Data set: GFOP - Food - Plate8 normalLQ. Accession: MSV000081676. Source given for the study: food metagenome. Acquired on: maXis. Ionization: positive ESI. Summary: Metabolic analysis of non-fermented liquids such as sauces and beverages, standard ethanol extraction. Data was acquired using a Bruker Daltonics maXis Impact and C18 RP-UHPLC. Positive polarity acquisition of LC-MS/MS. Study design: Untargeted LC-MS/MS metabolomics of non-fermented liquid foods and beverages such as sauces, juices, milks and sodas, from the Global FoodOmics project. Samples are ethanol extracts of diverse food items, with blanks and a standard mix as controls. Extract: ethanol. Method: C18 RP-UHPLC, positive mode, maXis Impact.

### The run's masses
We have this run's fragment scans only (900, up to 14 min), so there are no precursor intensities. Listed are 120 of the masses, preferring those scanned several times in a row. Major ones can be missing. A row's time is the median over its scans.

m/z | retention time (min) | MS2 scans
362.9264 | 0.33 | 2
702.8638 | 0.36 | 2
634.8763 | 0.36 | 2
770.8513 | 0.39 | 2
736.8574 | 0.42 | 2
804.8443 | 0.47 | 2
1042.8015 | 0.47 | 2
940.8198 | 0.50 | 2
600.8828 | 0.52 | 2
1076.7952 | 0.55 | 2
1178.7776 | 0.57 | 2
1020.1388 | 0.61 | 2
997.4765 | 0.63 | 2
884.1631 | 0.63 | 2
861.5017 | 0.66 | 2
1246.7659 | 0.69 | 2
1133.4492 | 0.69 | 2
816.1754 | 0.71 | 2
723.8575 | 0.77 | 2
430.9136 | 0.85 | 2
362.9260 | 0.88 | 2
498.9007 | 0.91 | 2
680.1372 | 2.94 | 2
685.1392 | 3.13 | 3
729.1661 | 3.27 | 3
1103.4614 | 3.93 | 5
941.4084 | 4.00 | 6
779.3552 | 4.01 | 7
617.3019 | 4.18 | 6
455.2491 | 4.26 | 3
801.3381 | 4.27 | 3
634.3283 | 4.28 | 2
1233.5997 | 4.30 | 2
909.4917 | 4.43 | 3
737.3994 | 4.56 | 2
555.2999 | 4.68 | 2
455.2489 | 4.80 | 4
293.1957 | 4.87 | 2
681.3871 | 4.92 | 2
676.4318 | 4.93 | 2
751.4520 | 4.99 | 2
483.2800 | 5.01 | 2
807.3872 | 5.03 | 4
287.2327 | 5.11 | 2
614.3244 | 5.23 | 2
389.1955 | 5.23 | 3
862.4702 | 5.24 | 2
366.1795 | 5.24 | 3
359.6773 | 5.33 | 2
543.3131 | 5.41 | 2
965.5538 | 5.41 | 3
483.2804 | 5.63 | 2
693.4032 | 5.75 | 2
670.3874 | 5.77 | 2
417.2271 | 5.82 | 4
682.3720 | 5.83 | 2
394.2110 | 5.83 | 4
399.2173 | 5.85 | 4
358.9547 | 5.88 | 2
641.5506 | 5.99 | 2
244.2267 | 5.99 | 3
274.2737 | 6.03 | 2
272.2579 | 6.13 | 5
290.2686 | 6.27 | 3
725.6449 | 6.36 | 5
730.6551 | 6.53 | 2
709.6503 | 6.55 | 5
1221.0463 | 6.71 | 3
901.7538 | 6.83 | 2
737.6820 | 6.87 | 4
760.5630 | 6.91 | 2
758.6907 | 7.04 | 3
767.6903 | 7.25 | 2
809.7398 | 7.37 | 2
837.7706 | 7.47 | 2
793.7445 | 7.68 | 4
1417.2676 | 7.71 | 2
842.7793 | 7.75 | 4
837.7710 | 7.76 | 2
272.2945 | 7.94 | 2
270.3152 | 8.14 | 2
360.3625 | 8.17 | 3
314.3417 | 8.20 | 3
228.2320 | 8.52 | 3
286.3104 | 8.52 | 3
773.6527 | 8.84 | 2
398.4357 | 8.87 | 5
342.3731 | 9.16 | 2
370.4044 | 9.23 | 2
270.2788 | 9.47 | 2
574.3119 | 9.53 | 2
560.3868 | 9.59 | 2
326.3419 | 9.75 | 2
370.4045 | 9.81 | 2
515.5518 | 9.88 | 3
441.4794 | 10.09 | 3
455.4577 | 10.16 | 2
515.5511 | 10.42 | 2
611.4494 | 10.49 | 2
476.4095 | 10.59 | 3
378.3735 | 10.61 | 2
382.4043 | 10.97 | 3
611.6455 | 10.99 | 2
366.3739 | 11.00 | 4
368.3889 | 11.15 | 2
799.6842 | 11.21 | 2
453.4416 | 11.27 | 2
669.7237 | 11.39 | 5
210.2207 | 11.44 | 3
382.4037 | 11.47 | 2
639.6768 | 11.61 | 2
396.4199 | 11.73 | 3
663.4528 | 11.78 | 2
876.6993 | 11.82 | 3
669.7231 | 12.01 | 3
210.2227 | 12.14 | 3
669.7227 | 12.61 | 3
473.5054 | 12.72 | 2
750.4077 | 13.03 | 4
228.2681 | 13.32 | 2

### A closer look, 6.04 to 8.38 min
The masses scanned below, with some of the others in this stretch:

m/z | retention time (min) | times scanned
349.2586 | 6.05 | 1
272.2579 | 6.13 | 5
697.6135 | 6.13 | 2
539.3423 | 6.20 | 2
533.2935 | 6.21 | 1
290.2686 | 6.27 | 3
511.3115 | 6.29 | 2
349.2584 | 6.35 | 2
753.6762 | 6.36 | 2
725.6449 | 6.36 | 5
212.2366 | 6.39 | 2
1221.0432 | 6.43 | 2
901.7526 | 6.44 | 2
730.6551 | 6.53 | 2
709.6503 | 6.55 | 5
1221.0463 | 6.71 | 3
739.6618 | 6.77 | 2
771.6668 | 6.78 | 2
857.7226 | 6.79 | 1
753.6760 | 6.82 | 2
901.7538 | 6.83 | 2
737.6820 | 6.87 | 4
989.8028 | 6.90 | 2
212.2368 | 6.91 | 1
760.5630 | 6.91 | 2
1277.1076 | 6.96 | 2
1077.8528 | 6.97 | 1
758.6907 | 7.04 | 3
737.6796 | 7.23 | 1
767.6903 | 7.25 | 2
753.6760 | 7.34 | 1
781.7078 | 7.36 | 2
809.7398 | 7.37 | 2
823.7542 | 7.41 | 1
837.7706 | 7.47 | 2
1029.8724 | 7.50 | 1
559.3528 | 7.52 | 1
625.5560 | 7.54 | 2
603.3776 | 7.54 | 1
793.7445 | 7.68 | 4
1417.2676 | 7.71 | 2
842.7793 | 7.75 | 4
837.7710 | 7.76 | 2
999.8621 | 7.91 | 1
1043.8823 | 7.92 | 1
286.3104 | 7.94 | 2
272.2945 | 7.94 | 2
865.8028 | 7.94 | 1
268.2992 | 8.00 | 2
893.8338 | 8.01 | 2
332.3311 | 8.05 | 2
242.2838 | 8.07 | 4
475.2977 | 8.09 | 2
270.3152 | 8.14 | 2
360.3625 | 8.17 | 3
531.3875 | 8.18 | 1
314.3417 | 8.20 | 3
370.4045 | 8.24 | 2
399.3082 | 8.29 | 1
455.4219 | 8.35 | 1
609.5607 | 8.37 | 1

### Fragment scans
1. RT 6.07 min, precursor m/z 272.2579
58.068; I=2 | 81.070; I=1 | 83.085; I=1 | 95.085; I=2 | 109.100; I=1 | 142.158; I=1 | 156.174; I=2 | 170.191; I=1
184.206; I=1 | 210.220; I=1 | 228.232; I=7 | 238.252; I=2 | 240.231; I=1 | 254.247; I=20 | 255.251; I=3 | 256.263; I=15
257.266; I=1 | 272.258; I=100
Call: The ion is C16H34NO2+.
Annotated peaks:
81.070 = C6H9+
83.085 = C6H11+
95.085 = C7H11+
109.100 = C8H13+
142.158 = C9H20N+
156.174 = C10H22N+
184.206 = C12H26N+ loss of C4H8O2
210.220 = C14H28N+ loss of C2H6O2
228.232 = C14H30NO+ loss of C2H4O
240.231 = C15H30NO+ loss of CH4O
254.247 = C16H32NO+ loss of H2O
272.258 = C16H34NO2+ (precursor)

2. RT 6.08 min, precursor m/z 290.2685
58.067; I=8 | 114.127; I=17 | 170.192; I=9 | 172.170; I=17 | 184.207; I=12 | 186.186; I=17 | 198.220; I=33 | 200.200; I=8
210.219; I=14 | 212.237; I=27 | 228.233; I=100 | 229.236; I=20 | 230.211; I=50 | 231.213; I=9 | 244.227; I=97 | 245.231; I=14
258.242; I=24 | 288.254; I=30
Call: Ion formula probably C16H36NO3+.
Annotated peaks:
114.127 = C7H16N+
198.220 = C13H28N+ loss of C3H8O3
200.200 = C12H26NO+ loss of C4H10O2
210.219 = C14H28N+
212.237 = C14H30N+ loss of C2H6O3
230.211 = C13H28NO2+ loss of C3H8O
244.227 = C14H30NO2+ loss of C2H6O
258.242 = C15H32NO2+ loss of CH4O

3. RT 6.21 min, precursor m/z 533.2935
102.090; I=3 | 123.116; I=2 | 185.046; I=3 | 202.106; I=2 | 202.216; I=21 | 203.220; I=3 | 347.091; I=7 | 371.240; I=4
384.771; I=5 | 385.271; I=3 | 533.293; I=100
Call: The ion is C24H46NaO11+. Another ion of the same compound would help confirm this.

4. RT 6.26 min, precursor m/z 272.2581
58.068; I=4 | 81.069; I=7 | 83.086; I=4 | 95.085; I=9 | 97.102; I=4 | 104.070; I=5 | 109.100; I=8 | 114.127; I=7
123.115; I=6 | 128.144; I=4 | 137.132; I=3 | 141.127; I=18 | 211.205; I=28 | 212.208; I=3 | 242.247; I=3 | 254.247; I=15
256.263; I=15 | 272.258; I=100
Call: Ion C16H34NO2+, likely [M+H]+ of C16H33NO2; structure open.
Annotated peaks:
81.069 = C6H9+
83.086 = C6H11+
95.085 = C7H11+
97.102 = C7H13+
104.070 = C4H10NO2+
109.100 = C8H13+
114.127 = C7H16N+
137.132 = C10H17+
141.127 = C9H17O+
211.205 = C14H27O+ loss of C2H7NO
242.247 = C15H32NO+ loss of CH2O
254.247 = C16H32NO+ loss of H2O
272.258 = C16H34NO2+ (precursor)
Chance of each structure for C16H33NO2 [M]+:
2-(Dodecyldimethylammonio)acetate, CCCCCCCCCCCC[N+](C)(C)CC(=O)[O-] (0.12)
other (0.88)

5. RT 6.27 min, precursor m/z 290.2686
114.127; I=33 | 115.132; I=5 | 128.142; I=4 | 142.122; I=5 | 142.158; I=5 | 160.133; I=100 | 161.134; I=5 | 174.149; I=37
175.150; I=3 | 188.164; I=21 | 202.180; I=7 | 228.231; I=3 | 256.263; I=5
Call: Ion formula probably C16H36NO3+.
Annotated peaks:
114.127 = C7H16N+
142.122 = C8H16NO+
142.158 = C9H20N+
160.133 = C8H18NO2+
174.149 = C9H20NO2+
188.164 = C10H22NO2+
202.180 = C11H24NO2+ loss of C5H12O

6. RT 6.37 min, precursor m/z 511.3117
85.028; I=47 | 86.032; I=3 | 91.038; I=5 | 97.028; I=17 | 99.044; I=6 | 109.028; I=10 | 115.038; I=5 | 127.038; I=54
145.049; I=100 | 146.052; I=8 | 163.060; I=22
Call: [M+H]+ of C24H46O11; a weak lead is CCCCCCCCCCCCOC1OC(CO)C(OC2OC(CO)C(O)C(O)C2O)C(O)C1O or something close to it. Likely class: Fatty Acyls.
Annotated peaks:
85.028 = C4H5O2+
91.038 = C3H7O3+
97.028 = C5H5O2+
99.044 = C5H7O2+
109.028 = C6H5O2+
115.038 = C5H7O3+
127.038 = C6H7O3+
145.049 = C6H9O4+
163.060 = C6H11O5+
Chance of each structure for C24H46O11 [M+H]+:
CCCCCCCCCCCCOC1OC(CO)C(OC2OC(CO)C(O)C(O)C2O)C(O)C1O (0.29)
CCCCCCCCCCCCOC1OC(COC2OC(CO)C(O)C(O)C2O)C(O)C(O)C1O (0.16)
CCCCCCCCCCCCOC1OC(CO)C(O)C(O)C1OC1OC(CO)C(O)C(O)C1O (0.04)
other (0.51)

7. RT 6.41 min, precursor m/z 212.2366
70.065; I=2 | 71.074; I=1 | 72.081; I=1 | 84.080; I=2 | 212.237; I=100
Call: Ion C14H30N+, likely [M+H]+ of C14H29N; structure open.
Annotated peaks:
70.065 = C4H8N+
72.081 = C4H10N+
84.080 = C5H10N+
212.237 = C14H30N+ (precursor)

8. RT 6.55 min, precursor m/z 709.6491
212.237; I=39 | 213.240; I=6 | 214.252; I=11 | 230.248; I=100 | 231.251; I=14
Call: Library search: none. Tentative formulas, best first: C43H85N2O5+ 0.10.

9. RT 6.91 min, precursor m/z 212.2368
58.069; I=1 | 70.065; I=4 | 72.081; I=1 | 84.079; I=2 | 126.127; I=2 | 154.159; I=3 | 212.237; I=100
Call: The ion is C14H30N+.
Annotated peaks:
70.065 = C4H8N+
72.081 = C4H10N+
126.127 = C8H16N+ loss of C6H14
154.159 = C10H20N+ loss of C4H10
212.237 = C14H30N+ (precursor)

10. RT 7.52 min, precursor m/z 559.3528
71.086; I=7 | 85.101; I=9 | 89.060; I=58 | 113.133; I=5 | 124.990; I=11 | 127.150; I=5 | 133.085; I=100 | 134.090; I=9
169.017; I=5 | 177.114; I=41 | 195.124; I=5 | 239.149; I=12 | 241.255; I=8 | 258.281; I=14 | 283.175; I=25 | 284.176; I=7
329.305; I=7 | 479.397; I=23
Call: Ion C26H55O10S+, likely [M+H]+ of C26H54O10S; structure open. Likely class: Organic sulfuric acids and derivatives.
Annotated peaks:
71.086 = C5H11+
85.101 = C6H13+
89.060 = C4H9O2+
124.990 = C2H5O4S+
133.085 = C6H13O3+
239.149 = C10H23O6+
283.175 = C12H27O7+
329.305 = C20H41O3+
Chance of each structure for C26H54O10S [M+H]+:
CCCCCCCCCCCCCCOCCOCCOCCOCCOCCOCCOS(=O)(=O)O (0.52)
other (0.48)

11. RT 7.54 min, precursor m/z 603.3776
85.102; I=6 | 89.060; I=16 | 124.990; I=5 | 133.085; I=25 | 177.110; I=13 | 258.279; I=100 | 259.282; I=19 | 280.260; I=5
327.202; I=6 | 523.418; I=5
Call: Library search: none. Formula: undetermined. Low-mass fragments fit 89.060 C4H9O2+, 85.102 C6H13+. Often a marker: 89.060 (polyethylene glycol unit); isomers are possible.

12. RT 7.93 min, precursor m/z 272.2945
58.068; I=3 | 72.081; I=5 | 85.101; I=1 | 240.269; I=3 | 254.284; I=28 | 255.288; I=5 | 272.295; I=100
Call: Ion C17H38NO+, likely [M+H]+ of C17H37NO; structure open.
Annotated peaks:
72.081 = C4H10N+
254.284 = C17H36N+ loss of H2O
272.295 = C17H38NO+ (precursor)

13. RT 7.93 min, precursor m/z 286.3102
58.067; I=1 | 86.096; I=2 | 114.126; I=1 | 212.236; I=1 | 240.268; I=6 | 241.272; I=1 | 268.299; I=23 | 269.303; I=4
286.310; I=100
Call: The ion is C18H40NO+. Likely class: Organonitrogen compounds.
Annotated peaks:
86.096 = C5H12N+
212.236 = C14H30N+ loss of C4H10O
240.268 = C16H34N+ loss of C2H6O
268.299 = C18H38N+ loss of H2O
286.310 = C18H40NO+ (precursor)

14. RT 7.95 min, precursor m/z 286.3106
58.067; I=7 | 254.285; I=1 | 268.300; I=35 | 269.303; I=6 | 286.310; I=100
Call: Ion C18H40NO+, likely [M+H]+ of C18H39NO; structure open.
Annotated peaks:
268.300 = C18H38N+ loss of H2O
286.310 = C18H40NO+ (precursor)

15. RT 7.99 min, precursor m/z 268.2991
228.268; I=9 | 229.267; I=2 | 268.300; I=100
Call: Ion formula probably C18H38N+. Another ion of the same compound would help confirm this.
Annotated peaks:
228.268 = C15H34N+ loss of C3H4
268.300 = C18H38N+ (precursor)

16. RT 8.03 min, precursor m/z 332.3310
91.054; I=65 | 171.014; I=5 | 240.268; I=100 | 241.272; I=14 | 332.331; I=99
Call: Benzyl-dimethyl-tetradecylammonium, CCCCCCCCCCCCCC[N+](C)(C)Cc1ccccc1 or a close isomer (C23H42N, [M]+). Likely class: Benzene and substituted derivatives.
Annotated peaks:
91.054 = C7H7+
240.268 = C16H34N+ loss of C7H8
332.331 = C23H42N+ (precursor)
Chance of each structure for C23H42N [M]+:
Benzyl-dimethyl-tetradecylammonium, CCCCCCCCCCCCCC[N+](C)(C)Cc1ccccc1 (0.48)
other (0.52)

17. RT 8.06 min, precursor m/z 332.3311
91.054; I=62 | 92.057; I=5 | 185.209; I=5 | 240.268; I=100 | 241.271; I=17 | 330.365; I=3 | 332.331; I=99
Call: Benzyl-dimethyl-tetradecylammonium, CCCCCCCCCCCCCC[N+](C)(C)Cc1ccccc1 or a close isomer (C23H42N, [M]+). Likely class: Benzene and substituted derivatives.
Annotated peaks:
91.054 = C7H7+
240.268 = C16H34N+ loss of C7H8
332.331 = C23H42N+ (precursor)
Chance of each structure for C23H42N [M]+:
Benzyl-dimethyl-tetradecylammonium, CCCCCCCCCCCCCC[N+](C)(C)Cc1ccccc1 (0.48)
other (0.52)

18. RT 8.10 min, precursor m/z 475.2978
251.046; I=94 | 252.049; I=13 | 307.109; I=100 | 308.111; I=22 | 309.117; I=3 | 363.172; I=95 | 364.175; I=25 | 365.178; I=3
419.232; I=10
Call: Ion C28H44O4P+, likely [M+H]+ of C28H43O4P; structure open. Likely class: Organic phosphoric acids and derivatives.
Annotated peaks:
251.046 = C12H12O4P+
307.109 = C16H20O4P+
363.172 = C20H28O4P+
419.232 = C24H36O4P+ loss of C4H8

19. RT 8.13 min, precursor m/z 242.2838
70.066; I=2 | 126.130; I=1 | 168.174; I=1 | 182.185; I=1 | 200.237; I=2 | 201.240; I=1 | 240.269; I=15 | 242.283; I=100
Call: The ion is C16H36N+.

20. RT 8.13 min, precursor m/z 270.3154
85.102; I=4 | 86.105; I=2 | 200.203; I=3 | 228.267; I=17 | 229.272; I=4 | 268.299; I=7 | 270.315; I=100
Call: The ion is C18H40N+.

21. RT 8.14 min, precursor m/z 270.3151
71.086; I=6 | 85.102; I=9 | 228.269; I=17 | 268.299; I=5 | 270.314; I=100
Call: The ion is C18H40N+. Likely class: Organonitrogen compounds.
Annotated peaks:
71.086 = C5H11+
228.269 = C15H34N+ loss of C3H6
270.314 = C18H40N+ (precursor)

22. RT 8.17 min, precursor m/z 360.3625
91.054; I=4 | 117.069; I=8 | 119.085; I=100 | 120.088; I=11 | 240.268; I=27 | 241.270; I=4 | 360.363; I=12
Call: The ion is C25H46N+. Likely class: Benzene and substituted derivatives.
Annotated peaks:
91.054 = C7H7+
117.069 = C9H9+
119.085 = C9H11+
240.268 = C16H34N+
360.363 = C25H46N+ (precursor)

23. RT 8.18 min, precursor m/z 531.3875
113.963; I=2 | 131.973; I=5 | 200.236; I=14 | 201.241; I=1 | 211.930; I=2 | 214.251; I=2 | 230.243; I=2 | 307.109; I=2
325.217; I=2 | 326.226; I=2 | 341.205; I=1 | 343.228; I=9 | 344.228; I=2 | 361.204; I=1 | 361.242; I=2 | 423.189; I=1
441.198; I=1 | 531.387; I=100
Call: Ion formula probably C27H56NaO8+. Another ion of the same compound would help confirm this.

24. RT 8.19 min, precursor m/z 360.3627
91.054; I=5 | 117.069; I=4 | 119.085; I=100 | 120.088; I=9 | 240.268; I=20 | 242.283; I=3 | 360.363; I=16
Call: The ion is C25H46N+. Likely class: Benzene and substituted derivatives.
Annotated peaks:
91.054 = C7H7+
119.085 = C9H11+
240.268 = C16H34N+
360.363 = C25H46N+ (precursor)

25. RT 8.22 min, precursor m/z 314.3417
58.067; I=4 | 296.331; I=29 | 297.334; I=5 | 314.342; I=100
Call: Ion C20H44NO+, likely [M+H]+ of C20H43NO; structure open.
Annotated peaks:
296.331 = C20H42N+ loss of H2O
314.342 = C20H44NO+ (precursor)

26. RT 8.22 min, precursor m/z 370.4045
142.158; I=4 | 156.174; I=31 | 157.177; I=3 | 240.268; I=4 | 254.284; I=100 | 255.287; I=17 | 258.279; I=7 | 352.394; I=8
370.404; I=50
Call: Ion C24H52NO+, likely [M+H]+ of C24H51NO; structure open. Likely class: Organonitrogen compounds.
Annotated peaks:
142.158 = C9H20N+
156.174 = C10H22N+
254.284 = C17H36N+
258.279 = C16H36NO+
352.394 = C24H50N+ loss of H2O
370.404 = C24H52NO+ (precursor)
Chance of each structure for C24H51NO [M+H]+:
N,N-dioctyloctan-1-amine oxide, CCCCCCCC[N+]([O-])(CCCCCCCC)CCCCCCCC (in silico) (0.16)
other (0.84)

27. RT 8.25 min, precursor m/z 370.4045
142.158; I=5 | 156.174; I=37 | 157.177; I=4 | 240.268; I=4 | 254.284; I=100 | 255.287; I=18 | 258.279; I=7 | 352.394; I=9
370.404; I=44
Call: Ion C24H52NO+, likely [M+H]+ of C24H51NO; structure open. Likely class: Organonitrogen compounds.
Annotated peaks:
142.158 = C9H20N+
156.174 = C10H22N+
254.284 = C17H36N+
258.279 = C16H36NO+
352.394 = C24H50N+ loss of H2O
370.404 = C24H52NO+ (precursor)
Chance of each structure for C24H51NO [M+H]+:
N,N-dioctyloctan-1-amine oxide, CCCCCCCC[N+]([O-])(CCCCCCCC)CCCCCCCC (in silico) (0.16)
other (0.84)

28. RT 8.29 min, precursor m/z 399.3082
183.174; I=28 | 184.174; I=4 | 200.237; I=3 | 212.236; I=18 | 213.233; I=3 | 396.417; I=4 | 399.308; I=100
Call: Ion formula probably C21H44NaO5+. Another ion of the same compound would help confirm this.

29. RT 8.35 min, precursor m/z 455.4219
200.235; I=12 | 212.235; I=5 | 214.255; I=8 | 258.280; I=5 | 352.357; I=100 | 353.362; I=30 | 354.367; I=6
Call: Ion formula probably C27H55N2O3+.
Annotated peaks:
200.235 = C13H30N+
212.235 = C14H30N+
352.357 = C23H46NO+

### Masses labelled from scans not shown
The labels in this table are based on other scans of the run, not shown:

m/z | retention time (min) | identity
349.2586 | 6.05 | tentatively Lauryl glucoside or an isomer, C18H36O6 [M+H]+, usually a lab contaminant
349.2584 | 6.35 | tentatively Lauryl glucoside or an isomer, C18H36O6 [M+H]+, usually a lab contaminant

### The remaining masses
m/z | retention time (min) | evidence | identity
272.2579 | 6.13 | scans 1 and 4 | probably C16H33NO2 [M+H]+
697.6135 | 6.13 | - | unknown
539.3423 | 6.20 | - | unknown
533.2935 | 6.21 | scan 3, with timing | probably [M+Na]+ of the molecule that gives 511.3115 (C24H46O11), usually a lab contaminant
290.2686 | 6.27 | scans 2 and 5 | tentatively C16H36NO3+
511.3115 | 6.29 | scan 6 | tentatively CCCCCCCCCCCCOC1OC(CO)C(OC2OC(CO)C(O)C(O)C2O)C(O)C1O or an isomer, C24H46O11 [M+H]+, usually a lab contaminant
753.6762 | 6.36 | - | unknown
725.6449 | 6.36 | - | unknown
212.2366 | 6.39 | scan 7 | probably C14H29N [M+H]+
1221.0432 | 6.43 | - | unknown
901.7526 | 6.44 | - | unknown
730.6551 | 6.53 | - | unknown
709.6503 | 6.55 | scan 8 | unknown
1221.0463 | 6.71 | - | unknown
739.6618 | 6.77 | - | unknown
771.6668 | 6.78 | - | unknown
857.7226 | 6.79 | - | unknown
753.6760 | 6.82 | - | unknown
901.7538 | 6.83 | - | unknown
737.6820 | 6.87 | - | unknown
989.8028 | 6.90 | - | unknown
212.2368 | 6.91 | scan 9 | C14H30N+
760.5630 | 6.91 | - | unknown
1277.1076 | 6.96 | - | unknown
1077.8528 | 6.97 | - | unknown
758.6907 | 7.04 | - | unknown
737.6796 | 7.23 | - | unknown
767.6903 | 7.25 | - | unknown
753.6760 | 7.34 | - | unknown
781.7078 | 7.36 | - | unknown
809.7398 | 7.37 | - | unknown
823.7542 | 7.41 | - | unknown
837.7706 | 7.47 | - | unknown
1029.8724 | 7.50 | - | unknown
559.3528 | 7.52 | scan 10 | probably C26H54O10S [M+H]+
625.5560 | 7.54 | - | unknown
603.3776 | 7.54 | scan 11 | unknown
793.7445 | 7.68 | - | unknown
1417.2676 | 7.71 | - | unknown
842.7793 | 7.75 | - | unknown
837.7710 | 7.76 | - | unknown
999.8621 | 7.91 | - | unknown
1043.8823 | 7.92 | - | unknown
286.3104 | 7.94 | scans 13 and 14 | probably C18H39NO [M+H]+
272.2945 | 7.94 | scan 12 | probably C17H37NO [M+H]+
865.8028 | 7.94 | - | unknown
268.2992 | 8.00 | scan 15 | tentatively C18H38N+
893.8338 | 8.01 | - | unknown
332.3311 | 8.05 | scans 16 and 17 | Benzyl-dimethyl-tetradecylammonium or an isomer, C23H42N [M]+, usually a lab contaminant
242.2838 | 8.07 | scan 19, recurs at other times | probably C16H36N+ (perhaps background, or a peak's tail)
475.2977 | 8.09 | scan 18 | probably C28H43O4P [M+H]+
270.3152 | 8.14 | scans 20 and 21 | probably C18H40N+
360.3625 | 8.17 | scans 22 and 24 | C25H46N+
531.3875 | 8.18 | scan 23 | tentatively C27H56NaO8+
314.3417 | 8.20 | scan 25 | probably C20H43NO [M+H]+
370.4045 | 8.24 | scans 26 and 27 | probably C24H51NO [M+H]+
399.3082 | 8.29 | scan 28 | tentatively C21H44NaO5+
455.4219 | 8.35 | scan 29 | tentatively C27H55N2O3+
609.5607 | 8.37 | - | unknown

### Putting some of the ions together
- At 6.29 min, 2 masses probably come from one molecule, tentatively CCCCCCCCCCCCOC1OC(CO)C(OC2OC(CO)C(O)C(O)C2O)C(O)C1O or an isomer (C24H46O11), usually a lab contaminant: 511.3115 [M+H]+ and 533.2935 [M+Na]+.